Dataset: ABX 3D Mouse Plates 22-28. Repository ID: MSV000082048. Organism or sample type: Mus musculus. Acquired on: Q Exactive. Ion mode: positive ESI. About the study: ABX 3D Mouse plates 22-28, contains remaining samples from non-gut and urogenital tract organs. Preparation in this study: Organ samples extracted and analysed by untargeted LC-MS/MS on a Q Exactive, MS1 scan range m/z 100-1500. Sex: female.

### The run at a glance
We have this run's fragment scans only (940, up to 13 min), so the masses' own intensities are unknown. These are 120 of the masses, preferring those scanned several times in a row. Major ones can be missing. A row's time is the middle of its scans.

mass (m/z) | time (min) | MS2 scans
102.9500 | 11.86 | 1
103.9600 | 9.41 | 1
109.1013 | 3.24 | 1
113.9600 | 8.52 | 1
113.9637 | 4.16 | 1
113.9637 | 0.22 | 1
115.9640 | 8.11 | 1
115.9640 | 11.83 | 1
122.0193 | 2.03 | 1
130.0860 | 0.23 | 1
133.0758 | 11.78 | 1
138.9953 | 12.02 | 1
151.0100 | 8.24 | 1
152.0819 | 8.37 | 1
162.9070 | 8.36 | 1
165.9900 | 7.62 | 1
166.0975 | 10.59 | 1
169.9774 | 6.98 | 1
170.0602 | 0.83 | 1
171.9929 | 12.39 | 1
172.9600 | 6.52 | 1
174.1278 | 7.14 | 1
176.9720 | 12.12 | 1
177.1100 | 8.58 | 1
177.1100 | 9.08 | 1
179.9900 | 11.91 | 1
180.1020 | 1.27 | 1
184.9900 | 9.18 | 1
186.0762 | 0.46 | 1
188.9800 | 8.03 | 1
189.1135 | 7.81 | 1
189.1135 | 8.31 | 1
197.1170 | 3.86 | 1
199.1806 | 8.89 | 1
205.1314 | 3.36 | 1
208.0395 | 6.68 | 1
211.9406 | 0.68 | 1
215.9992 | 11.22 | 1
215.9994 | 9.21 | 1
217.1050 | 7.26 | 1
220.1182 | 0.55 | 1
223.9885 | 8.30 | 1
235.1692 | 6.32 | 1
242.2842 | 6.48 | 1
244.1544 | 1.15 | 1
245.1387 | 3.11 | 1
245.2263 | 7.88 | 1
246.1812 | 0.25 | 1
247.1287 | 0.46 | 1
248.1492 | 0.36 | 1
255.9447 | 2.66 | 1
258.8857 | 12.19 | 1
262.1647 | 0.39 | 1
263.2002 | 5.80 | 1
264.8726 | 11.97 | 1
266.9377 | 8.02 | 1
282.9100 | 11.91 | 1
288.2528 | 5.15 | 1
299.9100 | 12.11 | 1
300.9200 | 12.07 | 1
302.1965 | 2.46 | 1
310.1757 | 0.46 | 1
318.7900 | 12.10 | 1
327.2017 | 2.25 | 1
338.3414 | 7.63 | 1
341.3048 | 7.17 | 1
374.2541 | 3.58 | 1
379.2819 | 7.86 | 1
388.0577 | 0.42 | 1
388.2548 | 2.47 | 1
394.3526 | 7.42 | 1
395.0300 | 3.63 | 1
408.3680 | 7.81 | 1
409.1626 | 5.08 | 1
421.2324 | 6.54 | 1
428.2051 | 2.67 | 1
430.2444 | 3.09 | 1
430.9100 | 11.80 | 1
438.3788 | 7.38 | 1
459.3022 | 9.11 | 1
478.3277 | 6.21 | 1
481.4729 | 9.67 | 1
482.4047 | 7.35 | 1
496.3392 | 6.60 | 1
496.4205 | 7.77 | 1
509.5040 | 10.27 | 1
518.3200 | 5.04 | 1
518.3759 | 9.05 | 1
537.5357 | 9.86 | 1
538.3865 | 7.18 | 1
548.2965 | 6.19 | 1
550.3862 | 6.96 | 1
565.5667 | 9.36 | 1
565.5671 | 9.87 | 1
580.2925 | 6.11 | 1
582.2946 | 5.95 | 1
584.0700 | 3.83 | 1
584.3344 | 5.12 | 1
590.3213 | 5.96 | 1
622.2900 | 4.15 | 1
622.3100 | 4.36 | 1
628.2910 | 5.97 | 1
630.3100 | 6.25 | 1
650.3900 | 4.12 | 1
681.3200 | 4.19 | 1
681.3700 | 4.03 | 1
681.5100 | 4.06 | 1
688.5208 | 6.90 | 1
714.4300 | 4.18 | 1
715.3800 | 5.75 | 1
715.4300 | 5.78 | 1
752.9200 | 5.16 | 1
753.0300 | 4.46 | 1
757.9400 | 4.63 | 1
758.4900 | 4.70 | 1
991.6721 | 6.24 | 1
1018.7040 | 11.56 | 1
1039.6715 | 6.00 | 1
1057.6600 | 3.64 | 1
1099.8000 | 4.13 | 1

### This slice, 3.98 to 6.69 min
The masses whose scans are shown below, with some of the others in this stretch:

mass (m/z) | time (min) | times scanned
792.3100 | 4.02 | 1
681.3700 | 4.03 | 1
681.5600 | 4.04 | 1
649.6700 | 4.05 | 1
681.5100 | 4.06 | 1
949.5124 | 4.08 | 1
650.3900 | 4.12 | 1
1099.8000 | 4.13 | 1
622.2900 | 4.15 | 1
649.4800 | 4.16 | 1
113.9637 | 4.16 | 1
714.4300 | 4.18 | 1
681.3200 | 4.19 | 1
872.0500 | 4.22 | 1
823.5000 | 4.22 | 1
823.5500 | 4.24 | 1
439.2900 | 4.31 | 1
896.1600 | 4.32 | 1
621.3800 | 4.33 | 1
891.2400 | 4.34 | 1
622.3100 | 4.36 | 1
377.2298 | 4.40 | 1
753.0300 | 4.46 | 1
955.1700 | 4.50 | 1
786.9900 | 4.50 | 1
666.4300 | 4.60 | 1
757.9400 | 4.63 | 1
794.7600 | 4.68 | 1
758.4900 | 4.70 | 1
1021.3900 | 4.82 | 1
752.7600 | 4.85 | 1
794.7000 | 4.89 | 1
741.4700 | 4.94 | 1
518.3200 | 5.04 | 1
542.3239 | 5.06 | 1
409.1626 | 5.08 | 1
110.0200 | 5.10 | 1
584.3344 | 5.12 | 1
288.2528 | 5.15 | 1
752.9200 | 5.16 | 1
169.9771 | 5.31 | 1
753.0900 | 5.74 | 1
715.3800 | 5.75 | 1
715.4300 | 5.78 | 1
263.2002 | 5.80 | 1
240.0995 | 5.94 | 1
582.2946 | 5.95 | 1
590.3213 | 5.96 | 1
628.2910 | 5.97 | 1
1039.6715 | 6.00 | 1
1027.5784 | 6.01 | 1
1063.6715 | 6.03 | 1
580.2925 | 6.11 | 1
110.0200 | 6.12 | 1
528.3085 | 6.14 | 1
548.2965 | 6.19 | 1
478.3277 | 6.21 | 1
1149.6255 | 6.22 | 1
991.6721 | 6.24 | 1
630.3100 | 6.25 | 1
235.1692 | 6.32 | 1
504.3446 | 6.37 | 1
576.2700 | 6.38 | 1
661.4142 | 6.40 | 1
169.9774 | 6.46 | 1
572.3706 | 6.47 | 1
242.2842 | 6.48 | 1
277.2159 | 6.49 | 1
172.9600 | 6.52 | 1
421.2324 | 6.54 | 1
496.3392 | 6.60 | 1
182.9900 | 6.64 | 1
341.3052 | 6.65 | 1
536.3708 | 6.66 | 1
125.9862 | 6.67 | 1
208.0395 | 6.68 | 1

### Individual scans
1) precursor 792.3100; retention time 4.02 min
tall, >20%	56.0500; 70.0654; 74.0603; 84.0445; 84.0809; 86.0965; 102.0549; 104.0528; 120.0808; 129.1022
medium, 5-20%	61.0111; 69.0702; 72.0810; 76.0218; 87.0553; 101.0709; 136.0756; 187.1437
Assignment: Fragments with one fitting formula: 129.1022 C6H13N2O+, 102.0549 C4H8NO2+, 86.0965 C5H12N+, 84.0809 C5H10N+, 84.0445 C4H6NO+. Often a marker: 86.0965 (leucine or isoleucine immonium), 84.0809 (lysine or pipecolate immonium), 84.0445 (glutamate or glutamine fragment); isomers are possible. No formula scored well. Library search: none.

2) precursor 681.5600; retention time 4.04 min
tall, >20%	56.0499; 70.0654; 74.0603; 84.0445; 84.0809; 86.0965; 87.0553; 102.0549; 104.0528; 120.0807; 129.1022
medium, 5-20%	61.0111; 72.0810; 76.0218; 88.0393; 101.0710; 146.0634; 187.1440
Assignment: Fragments with one fitting formula: 129.1022 C6H13N2O+, 86.0965 C5H12N+, 84.0809 C5H10N+, 84.0445 C4H6NO+, 74.0603 C3H8NO+. Often a marker: 86.0965 (leucine or isoleucine immonium), 84.0809 (lysine or pipecolate immonium), 84.0445 (glutamate or glutamine fragment); isomers are possible. Tentative formulas, best first: C40H77N2O4S+, score 0.14. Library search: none.

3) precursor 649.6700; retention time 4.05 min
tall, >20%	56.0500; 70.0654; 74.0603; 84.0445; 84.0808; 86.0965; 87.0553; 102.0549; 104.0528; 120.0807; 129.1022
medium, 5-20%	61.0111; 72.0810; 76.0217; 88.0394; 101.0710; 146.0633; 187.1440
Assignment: Fragments with one fitting formula: 129.1022 C6H13N2O+, 86.0965 C5H12N+, 84.0808 C5H10N+, 84.0445 C4H6NO+, 56.0500 C3H6N+. Often a marker: 86.0965 (leucine or isoleucine immonium), 84.0808 (lysine or pipecolate immonium), 84.0445 (glutamate or glutamine fragment); isomers are possible. No formula scored well. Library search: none.

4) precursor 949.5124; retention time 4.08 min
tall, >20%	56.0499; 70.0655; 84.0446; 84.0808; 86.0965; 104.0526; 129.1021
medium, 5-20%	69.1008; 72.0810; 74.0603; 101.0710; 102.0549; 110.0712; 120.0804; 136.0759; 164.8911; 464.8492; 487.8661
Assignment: Fragments with one fitting formula: 129.1021 C6H13N2O+, 86.0965 C5H12N+, 84.0808 C5H10N+, 84.0446 C4H6NO+, 70.0655 C4H8N+. Often a marker: 86.0965 (leucine or isoleucine immonium), 84.0808 (lysine or pipecolate immonium), 84.0446 (glutamate or glutamine fragment); isomers are possible. No formula scored well. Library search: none.

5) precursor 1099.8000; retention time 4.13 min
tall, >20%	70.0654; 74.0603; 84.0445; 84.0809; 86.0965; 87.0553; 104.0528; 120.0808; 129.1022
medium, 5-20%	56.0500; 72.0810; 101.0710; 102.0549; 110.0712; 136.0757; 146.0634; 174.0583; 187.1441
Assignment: Fragments with one fitting formula: 129.1022 C6H13N2O+, 86.0965 C5H12N+, 84.0809 C5H10N+, 84.0445 C4H6NO+, 70.0654 C4H8N+. Often a marker: 86.0965 (leucine or isoleucine immonium), 84.0809 (lysine or pipecolate immonium), 84.0445 (glutamate or glutamine fragment); isomers are possible. No formula scored well. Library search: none.

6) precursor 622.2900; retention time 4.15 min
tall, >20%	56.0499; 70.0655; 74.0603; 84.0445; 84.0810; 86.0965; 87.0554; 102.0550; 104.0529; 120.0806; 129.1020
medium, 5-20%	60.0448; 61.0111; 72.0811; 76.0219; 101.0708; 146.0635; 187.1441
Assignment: Fragments with one fitting formula: 102.0550 C4H8NO2+, 86.0965 C5H12N+, 84.0810 C5H10N+, 84.0445 C4H6NO+, 74.0603 C3H8NO+. Often a marker: 86.0965 (leucine or isoleucine immonium), 84.0810 (lysine or pipecolate immonium), 84.0445 (glutamate or glutamine fragment); isomers are possible. Tentative formulas, best first: C29H44N5O8S+, score 0.12. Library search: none.

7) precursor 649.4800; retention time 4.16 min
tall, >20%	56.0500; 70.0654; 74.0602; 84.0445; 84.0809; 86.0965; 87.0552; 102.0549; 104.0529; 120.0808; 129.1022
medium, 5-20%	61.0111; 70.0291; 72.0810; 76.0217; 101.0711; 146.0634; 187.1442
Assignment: Fragments with one fitting formula: 129.1022 C6H13N2O+, 102.0549 C4H8NO2+, 86.0965 C5H12N+, 84.0809 C5H10N+, 84.0445 C4H6NO+. Often a marker: 86.0965 (leucine or isoleucine immonium), 84.0809 (lysine or pipecolate immonium), 84.0445 (glutamate or glutamine fragment); isomers are possible. Tentative formulas, best first: C34H69N2O7S+, score 0.09. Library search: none.

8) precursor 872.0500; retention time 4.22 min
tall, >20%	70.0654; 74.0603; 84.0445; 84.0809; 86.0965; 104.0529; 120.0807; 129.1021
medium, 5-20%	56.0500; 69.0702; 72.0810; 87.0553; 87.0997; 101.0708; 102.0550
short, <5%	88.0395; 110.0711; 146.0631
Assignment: Fragments with one fitting formula: 129.1021 C6H13N2O+, 86.0965 C5H12N+, 84.0809 C5H10N+, 84.0445 C4H6NO+, 70.0654 C4H8N+. Often a marker: 86.0965 (leucine or isoleucine immonium), 84.0809 (lysine or pipecolate immonium), 84.0445 (glutamate or glutamine fragment); isomers are possible. No formula scored well. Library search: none.

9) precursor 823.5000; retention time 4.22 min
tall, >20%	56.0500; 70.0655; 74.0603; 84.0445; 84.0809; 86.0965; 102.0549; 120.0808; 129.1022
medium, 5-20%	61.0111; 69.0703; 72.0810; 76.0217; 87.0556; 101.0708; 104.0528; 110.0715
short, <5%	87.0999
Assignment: Fragments with one fitting formula: 129.1022 C6H13N2O+, 120.0808 C8H10N+, 86.0965 C5H12N+, 84.0809 C5H10N+, 84.0445 C4H6NO+. Often a marker: 120.0808 (phenylalanine immonium), 86.0965 (leucine or isoleucine immonium), 84.0809 (lysine or pipecolate immonium); isomers are possible. No formula scored well. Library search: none.

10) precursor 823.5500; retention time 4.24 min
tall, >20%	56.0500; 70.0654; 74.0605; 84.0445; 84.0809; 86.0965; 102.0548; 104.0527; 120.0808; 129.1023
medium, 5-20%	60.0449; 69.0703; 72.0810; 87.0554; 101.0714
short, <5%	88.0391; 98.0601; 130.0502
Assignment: Fragments with one fitting formula: 129.1023 C6H13N2O+, 120.0808 C8H10N+, 86.0965 C5H12N+, 84.0809 C5H10N+, 84.0445 C4H6NO+. Often a marker: 120.0808 (phenylalanine immonium), 86.0965 (leucine or isoleucine immonium), 84.0809 (lysine or pipecolate immonium); isomers are possible. No formula scored well. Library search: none.

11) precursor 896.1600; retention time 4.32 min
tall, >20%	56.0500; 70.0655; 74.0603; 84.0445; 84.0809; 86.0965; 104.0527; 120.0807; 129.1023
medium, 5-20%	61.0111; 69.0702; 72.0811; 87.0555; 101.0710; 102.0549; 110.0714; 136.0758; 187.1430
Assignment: Fragments with one fitting formula: 129.1023 C6H13N2O+, 86.0965 C5H12N+, 84.0809 C5H10N+, 84.0445 C4H6NO+, 70.0655 C4H8N+. Often a marker: 86.0965 (leucine or isoleucine immonium), 84.0809 (lysine or pipecolate immonium), 84.0445 (glutamate or glutamine fragment); isomers are possible. No formula scored well. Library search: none.

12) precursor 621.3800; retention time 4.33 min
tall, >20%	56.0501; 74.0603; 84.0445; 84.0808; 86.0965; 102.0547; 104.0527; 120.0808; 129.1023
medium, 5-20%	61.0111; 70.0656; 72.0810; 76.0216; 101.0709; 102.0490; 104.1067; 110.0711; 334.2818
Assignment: Fragments with one fitting formula: 102.0547 C4H8NO2+, 86.0965 C5H12N+, 84.0808 C5H10N+, 84.0445 C4H6NO+, 56.0501 C3H6N+. Often a marker: 86.0965 (leucine or isoleucine immonium), 84.0808 (lysine or pipecolate immonium), 84.0445 (glutamate or glutamine fragment); isomers are possible. No formula scored well. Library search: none.

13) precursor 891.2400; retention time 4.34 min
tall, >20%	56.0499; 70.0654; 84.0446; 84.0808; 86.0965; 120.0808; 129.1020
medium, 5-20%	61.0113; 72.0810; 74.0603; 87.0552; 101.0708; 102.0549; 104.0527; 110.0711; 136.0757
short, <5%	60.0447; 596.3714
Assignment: Fragments with one fitting formula: 129.1020 C6H13N2O+, 120.0808 C8H10N+, 86.0965 C5H12N+, 84.0808 C5H10N+, 84.0446 C4H6NO+. Often a marker: 120.0808 (phenylalanine immonium), 86.0965 (leucine or isoleucine immonium), 84.0808 (lysine or pipecolate immonium); isomers are possible. No formula scored well. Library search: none.

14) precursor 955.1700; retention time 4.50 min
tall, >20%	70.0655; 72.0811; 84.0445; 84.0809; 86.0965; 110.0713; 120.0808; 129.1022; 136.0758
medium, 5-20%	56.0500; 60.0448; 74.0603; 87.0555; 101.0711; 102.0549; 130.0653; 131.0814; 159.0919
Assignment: Fragments with one fitting formula: 129.1022 C6H13N2O+, 110.0713 C5H8N3+, 86.0965 C5H12N+, 84.0809 C5H10N+, 70.0655 C4H8N+. Often a marker: 110.0713 (histidine immonium), 86.0965 (leucine or isoleucine immonium), 84.0809 (lysine or pipecolate immonium); isomers are possible. No formula scored well. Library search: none.

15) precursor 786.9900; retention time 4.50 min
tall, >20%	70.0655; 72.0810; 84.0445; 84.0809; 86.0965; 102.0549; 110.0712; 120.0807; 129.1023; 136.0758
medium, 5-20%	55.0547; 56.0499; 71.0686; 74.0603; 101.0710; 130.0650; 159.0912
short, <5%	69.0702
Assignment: Fragments with one fitting formula: 86.0965 C5H12N+, 84.0809 C5H10N+, 84.0445 C4H6NO+, 72.0810 C4H10N+, 70.0655 C4H8N+. Often a marker: 86.0965 (leucine or isoleucine immonium), 84.0809 (lysine or pipecolate immonium), 84.0445 (glutamate or glutamine fragment); isomers are possible. No formula scored well. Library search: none.

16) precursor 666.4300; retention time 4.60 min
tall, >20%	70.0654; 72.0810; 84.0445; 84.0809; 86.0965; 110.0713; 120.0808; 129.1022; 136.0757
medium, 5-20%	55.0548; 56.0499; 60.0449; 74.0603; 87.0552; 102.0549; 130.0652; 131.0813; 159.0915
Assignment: Fragments with one fitting formula: 120.0808 C8H10N+, 86.0965 C5H12N+, 84.0809 C5H10N+, 84.0445 C4H6NO+, 70.0654 C4H8N+. Often a marker: 120.0808 (phenylalanine immonium), 86.0965 (leucine or isoleucine immonium), 84.0809 (lysine or pipecolate immonium); isomers are possible. No formula scored well. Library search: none.

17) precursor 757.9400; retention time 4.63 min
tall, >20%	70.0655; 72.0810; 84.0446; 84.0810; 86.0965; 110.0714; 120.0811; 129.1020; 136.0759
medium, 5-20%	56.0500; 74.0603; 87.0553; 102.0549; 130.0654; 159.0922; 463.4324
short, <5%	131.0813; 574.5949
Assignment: Fragments with one fitting formula: 120.0811 C8H10N+, 110.0714 C5H8N3+, 86.0965 C5H12N+, 84.0446 C4H6NO+, 70.0655 C4H8N+. Often a marker: 120.0811 (phenylalanine immonium), 110.0714 (histidine immonium), 86.0965 (leucine or isoleucine immonium); isomers are possible. No formula scored well. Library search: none.

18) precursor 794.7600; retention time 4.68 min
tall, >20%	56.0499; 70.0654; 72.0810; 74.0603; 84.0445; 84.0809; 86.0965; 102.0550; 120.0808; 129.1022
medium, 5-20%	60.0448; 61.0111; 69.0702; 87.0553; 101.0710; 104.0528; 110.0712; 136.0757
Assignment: Fragments with one fitting formula: 129.1022 C6H13N2O+, 86.0965 C5H12N+, 84.0809 C5H10N+, 84.0445 C4H6NO+, 70.0654 C4H8N+. Often a marker: 86.0965 (leucine or isoleucine immonium), 84.0809 (lysine or pipecolate immonium), 84.0445 (glutamate or glutamine fragment); isomers are possible. No formula scored well. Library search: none.

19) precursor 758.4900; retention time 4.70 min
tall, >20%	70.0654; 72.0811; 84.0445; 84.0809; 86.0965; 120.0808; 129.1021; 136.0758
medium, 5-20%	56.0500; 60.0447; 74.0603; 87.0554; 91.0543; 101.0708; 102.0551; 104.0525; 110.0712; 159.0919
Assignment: Fragments with one fitting formula: 136.0758 C8H10NO+, 120.0808 C8H10N+, 86.0965 C5H12N+, 72.0811 C4H10N+, 70.0654 C4H8N+. Often a marker: 136.0758 (tyrosine immonium), 120.0808 (phenylalanine immonium), 86.0965 (leucine or isoleucine immonium); isomers are possible. No formula scored well. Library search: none.

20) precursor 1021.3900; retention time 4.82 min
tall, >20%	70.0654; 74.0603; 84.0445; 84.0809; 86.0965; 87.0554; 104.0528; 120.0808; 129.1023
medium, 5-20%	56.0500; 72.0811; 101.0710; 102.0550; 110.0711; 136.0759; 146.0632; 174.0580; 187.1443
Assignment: Fragments with one fitting formula: 129.1023 C6H13N2O+, 120.0808 C8H10N+, 86.0965 C5H12N+, 84.0809 C5H10N+, 70.0654 C4H8N+. Often a marker: 120.0808 (phenylalanine immonium), 86.0965 (leucine or isoleucine immonium), 84.0809 (lysine or pipecolate immonium); isomers are possible. No formula scored well. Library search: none.

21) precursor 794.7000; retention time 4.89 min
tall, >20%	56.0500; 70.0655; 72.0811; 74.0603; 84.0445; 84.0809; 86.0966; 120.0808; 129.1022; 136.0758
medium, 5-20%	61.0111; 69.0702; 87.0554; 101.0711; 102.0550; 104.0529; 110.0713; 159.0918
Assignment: Fragments with one fitting formula: 129.1022 C6H13N2O+, 86.0966 C5H12N+, 84.0809 C5H10N+, 84.0445 C4H6NO+, 70.0655 C4H8N+. Often a marker: 86.0966 (leucine or isoleucine immonium), 84.0809 (lysine or pipecolate immonium), 84.0445 (glutamate or glutamine fragment); isomers are possible. No formula scored well. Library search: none.

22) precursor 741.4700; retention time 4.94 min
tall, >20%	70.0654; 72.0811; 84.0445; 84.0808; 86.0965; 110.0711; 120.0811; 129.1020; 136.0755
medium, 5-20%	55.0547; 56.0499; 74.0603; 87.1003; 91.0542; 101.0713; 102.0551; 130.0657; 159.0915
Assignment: Fragments with one fitting formula: 120.0811 C8H10N+, 86.0965 C5H12N+, 84.0808 C5H10N+, 72.0811 C4H10N+, 70.0654 C4H8N+. Often a marker: 120.0811 (phenylalanine immonium), 86.0965 (leucine or isoleucine immonium), 84.0808 (lysine or pipecolate immonium); isomers are possible. No formula scored well. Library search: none.

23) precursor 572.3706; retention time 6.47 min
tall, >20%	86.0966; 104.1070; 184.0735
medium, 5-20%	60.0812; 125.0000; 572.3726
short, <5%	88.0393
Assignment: lysophosphatidylcholine; LPC 22:4; C30H54NO7P; [M+H]+. Double-bond position and branching are not determined.

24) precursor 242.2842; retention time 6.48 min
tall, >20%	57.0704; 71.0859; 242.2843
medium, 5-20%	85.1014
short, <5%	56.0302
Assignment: The ion is C16H36N+. Likely class: Organonitrogen compounds.

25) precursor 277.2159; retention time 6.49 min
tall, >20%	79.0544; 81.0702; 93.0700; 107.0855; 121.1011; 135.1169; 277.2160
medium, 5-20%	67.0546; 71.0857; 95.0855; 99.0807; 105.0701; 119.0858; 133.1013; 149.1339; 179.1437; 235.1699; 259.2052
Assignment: The ion is C18H29O2+. Likely class: Fatty Acyls.

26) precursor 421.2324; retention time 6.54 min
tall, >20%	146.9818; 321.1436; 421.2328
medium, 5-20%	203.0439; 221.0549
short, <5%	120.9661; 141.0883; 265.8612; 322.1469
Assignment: C18H39NaO7P+; most likely C18H39O7P as [M+Na]+. No structure assigned. Likely class: Organic phosphoric acids and derivatives.
Possible structures for C18H39O7P [M+Na]+ (probability):
- 17% Tri(butoxyethyl)phosphate, CCCCOCCOP(=O)(OCCOCCCC)OCCOCCCC
- 83% none of these

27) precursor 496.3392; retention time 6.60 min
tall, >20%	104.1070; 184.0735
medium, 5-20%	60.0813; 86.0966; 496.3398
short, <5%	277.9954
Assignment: Fragments are those of a lysophosphatidylcholine. Mass fits LPC 16:0, C24H50NO7P, as [M+H]+. The spectrum gives chain length, not branching or attachment site.

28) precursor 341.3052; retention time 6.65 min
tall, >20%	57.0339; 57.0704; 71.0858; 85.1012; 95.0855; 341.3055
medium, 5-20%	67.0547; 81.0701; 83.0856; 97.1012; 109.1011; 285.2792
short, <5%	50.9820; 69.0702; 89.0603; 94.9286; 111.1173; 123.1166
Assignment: The ion is C21H41O3+. Likely class: Glycerolipids.

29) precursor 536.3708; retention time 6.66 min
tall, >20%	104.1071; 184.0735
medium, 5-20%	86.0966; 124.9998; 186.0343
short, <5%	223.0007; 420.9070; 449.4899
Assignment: lysophosphatidylcholine; LPC 19:1; C27H54NO7P; [M+H]+.

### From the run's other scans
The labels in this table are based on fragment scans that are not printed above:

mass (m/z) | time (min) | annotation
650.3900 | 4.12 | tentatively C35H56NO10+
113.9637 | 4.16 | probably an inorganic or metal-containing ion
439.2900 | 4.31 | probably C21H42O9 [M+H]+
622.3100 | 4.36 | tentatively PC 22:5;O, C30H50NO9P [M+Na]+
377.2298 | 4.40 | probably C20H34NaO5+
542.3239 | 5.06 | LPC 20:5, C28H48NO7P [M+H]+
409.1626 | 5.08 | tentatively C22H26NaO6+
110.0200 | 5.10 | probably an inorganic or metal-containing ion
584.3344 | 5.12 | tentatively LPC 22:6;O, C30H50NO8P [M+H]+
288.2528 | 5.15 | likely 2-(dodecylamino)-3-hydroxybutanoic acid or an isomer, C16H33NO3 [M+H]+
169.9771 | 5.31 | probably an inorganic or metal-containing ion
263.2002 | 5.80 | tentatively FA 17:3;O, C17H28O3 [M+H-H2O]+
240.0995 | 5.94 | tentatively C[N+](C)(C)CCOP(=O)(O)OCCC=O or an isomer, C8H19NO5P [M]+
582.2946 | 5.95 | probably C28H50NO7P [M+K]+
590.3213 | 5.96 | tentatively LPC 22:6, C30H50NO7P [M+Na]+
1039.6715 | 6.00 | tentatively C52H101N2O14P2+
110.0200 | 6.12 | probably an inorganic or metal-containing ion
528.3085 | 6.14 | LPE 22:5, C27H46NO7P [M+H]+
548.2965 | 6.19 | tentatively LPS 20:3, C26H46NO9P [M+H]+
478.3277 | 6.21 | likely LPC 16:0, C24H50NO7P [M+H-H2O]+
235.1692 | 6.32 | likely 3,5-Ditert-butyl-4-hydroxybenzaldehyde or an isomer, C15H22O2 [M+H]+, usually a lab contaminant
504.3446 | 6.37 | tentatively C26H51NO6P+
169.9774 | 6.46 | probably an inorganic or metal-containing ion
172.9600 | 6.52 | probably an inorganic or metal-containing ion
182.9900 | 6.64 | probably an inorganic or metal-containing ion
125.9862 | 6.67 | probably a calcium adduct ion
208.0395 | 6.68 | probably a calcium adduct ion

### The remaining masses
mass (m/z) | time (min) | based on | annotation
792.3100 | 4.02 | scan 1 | no label
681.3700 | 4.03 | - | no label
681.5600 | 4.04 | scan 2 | no label
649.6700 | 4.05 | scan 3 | no label
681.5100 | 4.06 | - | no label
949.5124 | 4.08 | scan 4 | no label
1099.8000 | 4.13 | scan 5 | no label
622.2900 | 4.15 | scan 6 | no label
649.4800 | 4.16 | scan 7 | no label
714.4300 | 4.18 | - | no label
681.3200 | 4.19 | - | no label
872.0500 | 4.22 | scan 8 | no label
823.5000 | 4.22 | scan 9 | no label
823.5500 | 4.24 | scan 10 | no label
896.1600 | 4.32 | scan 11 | no label
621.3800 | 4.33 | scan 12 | no label
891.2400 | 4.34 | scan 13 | no label
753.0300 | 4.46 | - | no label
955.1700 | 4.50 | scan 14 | no label
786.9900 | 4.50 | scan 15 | no label
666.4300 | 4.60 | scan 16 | no label
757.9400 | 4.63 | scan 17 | no label
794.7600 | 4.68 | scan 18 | no label
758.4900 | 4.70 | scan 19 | no label
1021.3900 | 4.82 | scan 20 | no label
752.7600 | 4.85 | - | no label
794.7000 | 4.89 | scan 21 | no label
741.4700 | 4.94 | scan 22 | no label
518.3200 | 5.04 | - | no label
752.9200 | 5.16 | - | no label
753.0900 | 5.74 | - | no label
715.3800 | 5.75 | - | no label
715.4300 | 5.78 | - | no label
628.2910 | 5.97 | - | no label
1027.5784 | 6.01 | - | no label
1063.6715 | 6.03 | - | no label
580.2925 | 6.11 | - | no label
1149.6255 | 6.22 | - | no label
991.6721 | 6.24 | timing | probably [2M+H]+ of the molecule that gives 478.3277 (likely LPC 16:0)
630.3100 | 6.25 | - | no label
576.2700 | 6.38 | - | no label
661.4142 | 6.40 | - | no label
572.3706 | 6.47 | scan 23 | LPC 22:4, C30H54NO7P [M+H]+
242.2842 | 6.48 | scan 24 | C16H36N+
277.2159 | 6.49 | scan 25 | C18H29O2+
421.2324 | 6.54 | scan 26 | probably C18H39O7P [M+Na]+
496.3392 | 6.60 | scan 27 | LPC 16:0, C24H50NO7P [M+H]+
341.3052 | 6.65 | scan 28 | C21H41O3+
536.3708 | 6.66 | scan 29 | LPC 19:1, C27H54NO7P [M+H]+

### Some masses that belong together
- At 6.21 min, 2 masses probably come from one molecule, likely LPC 16:0 (C24H50NO7P): 478.3277 [M+H-H2O]+ and 991.6721 [2M+H]+.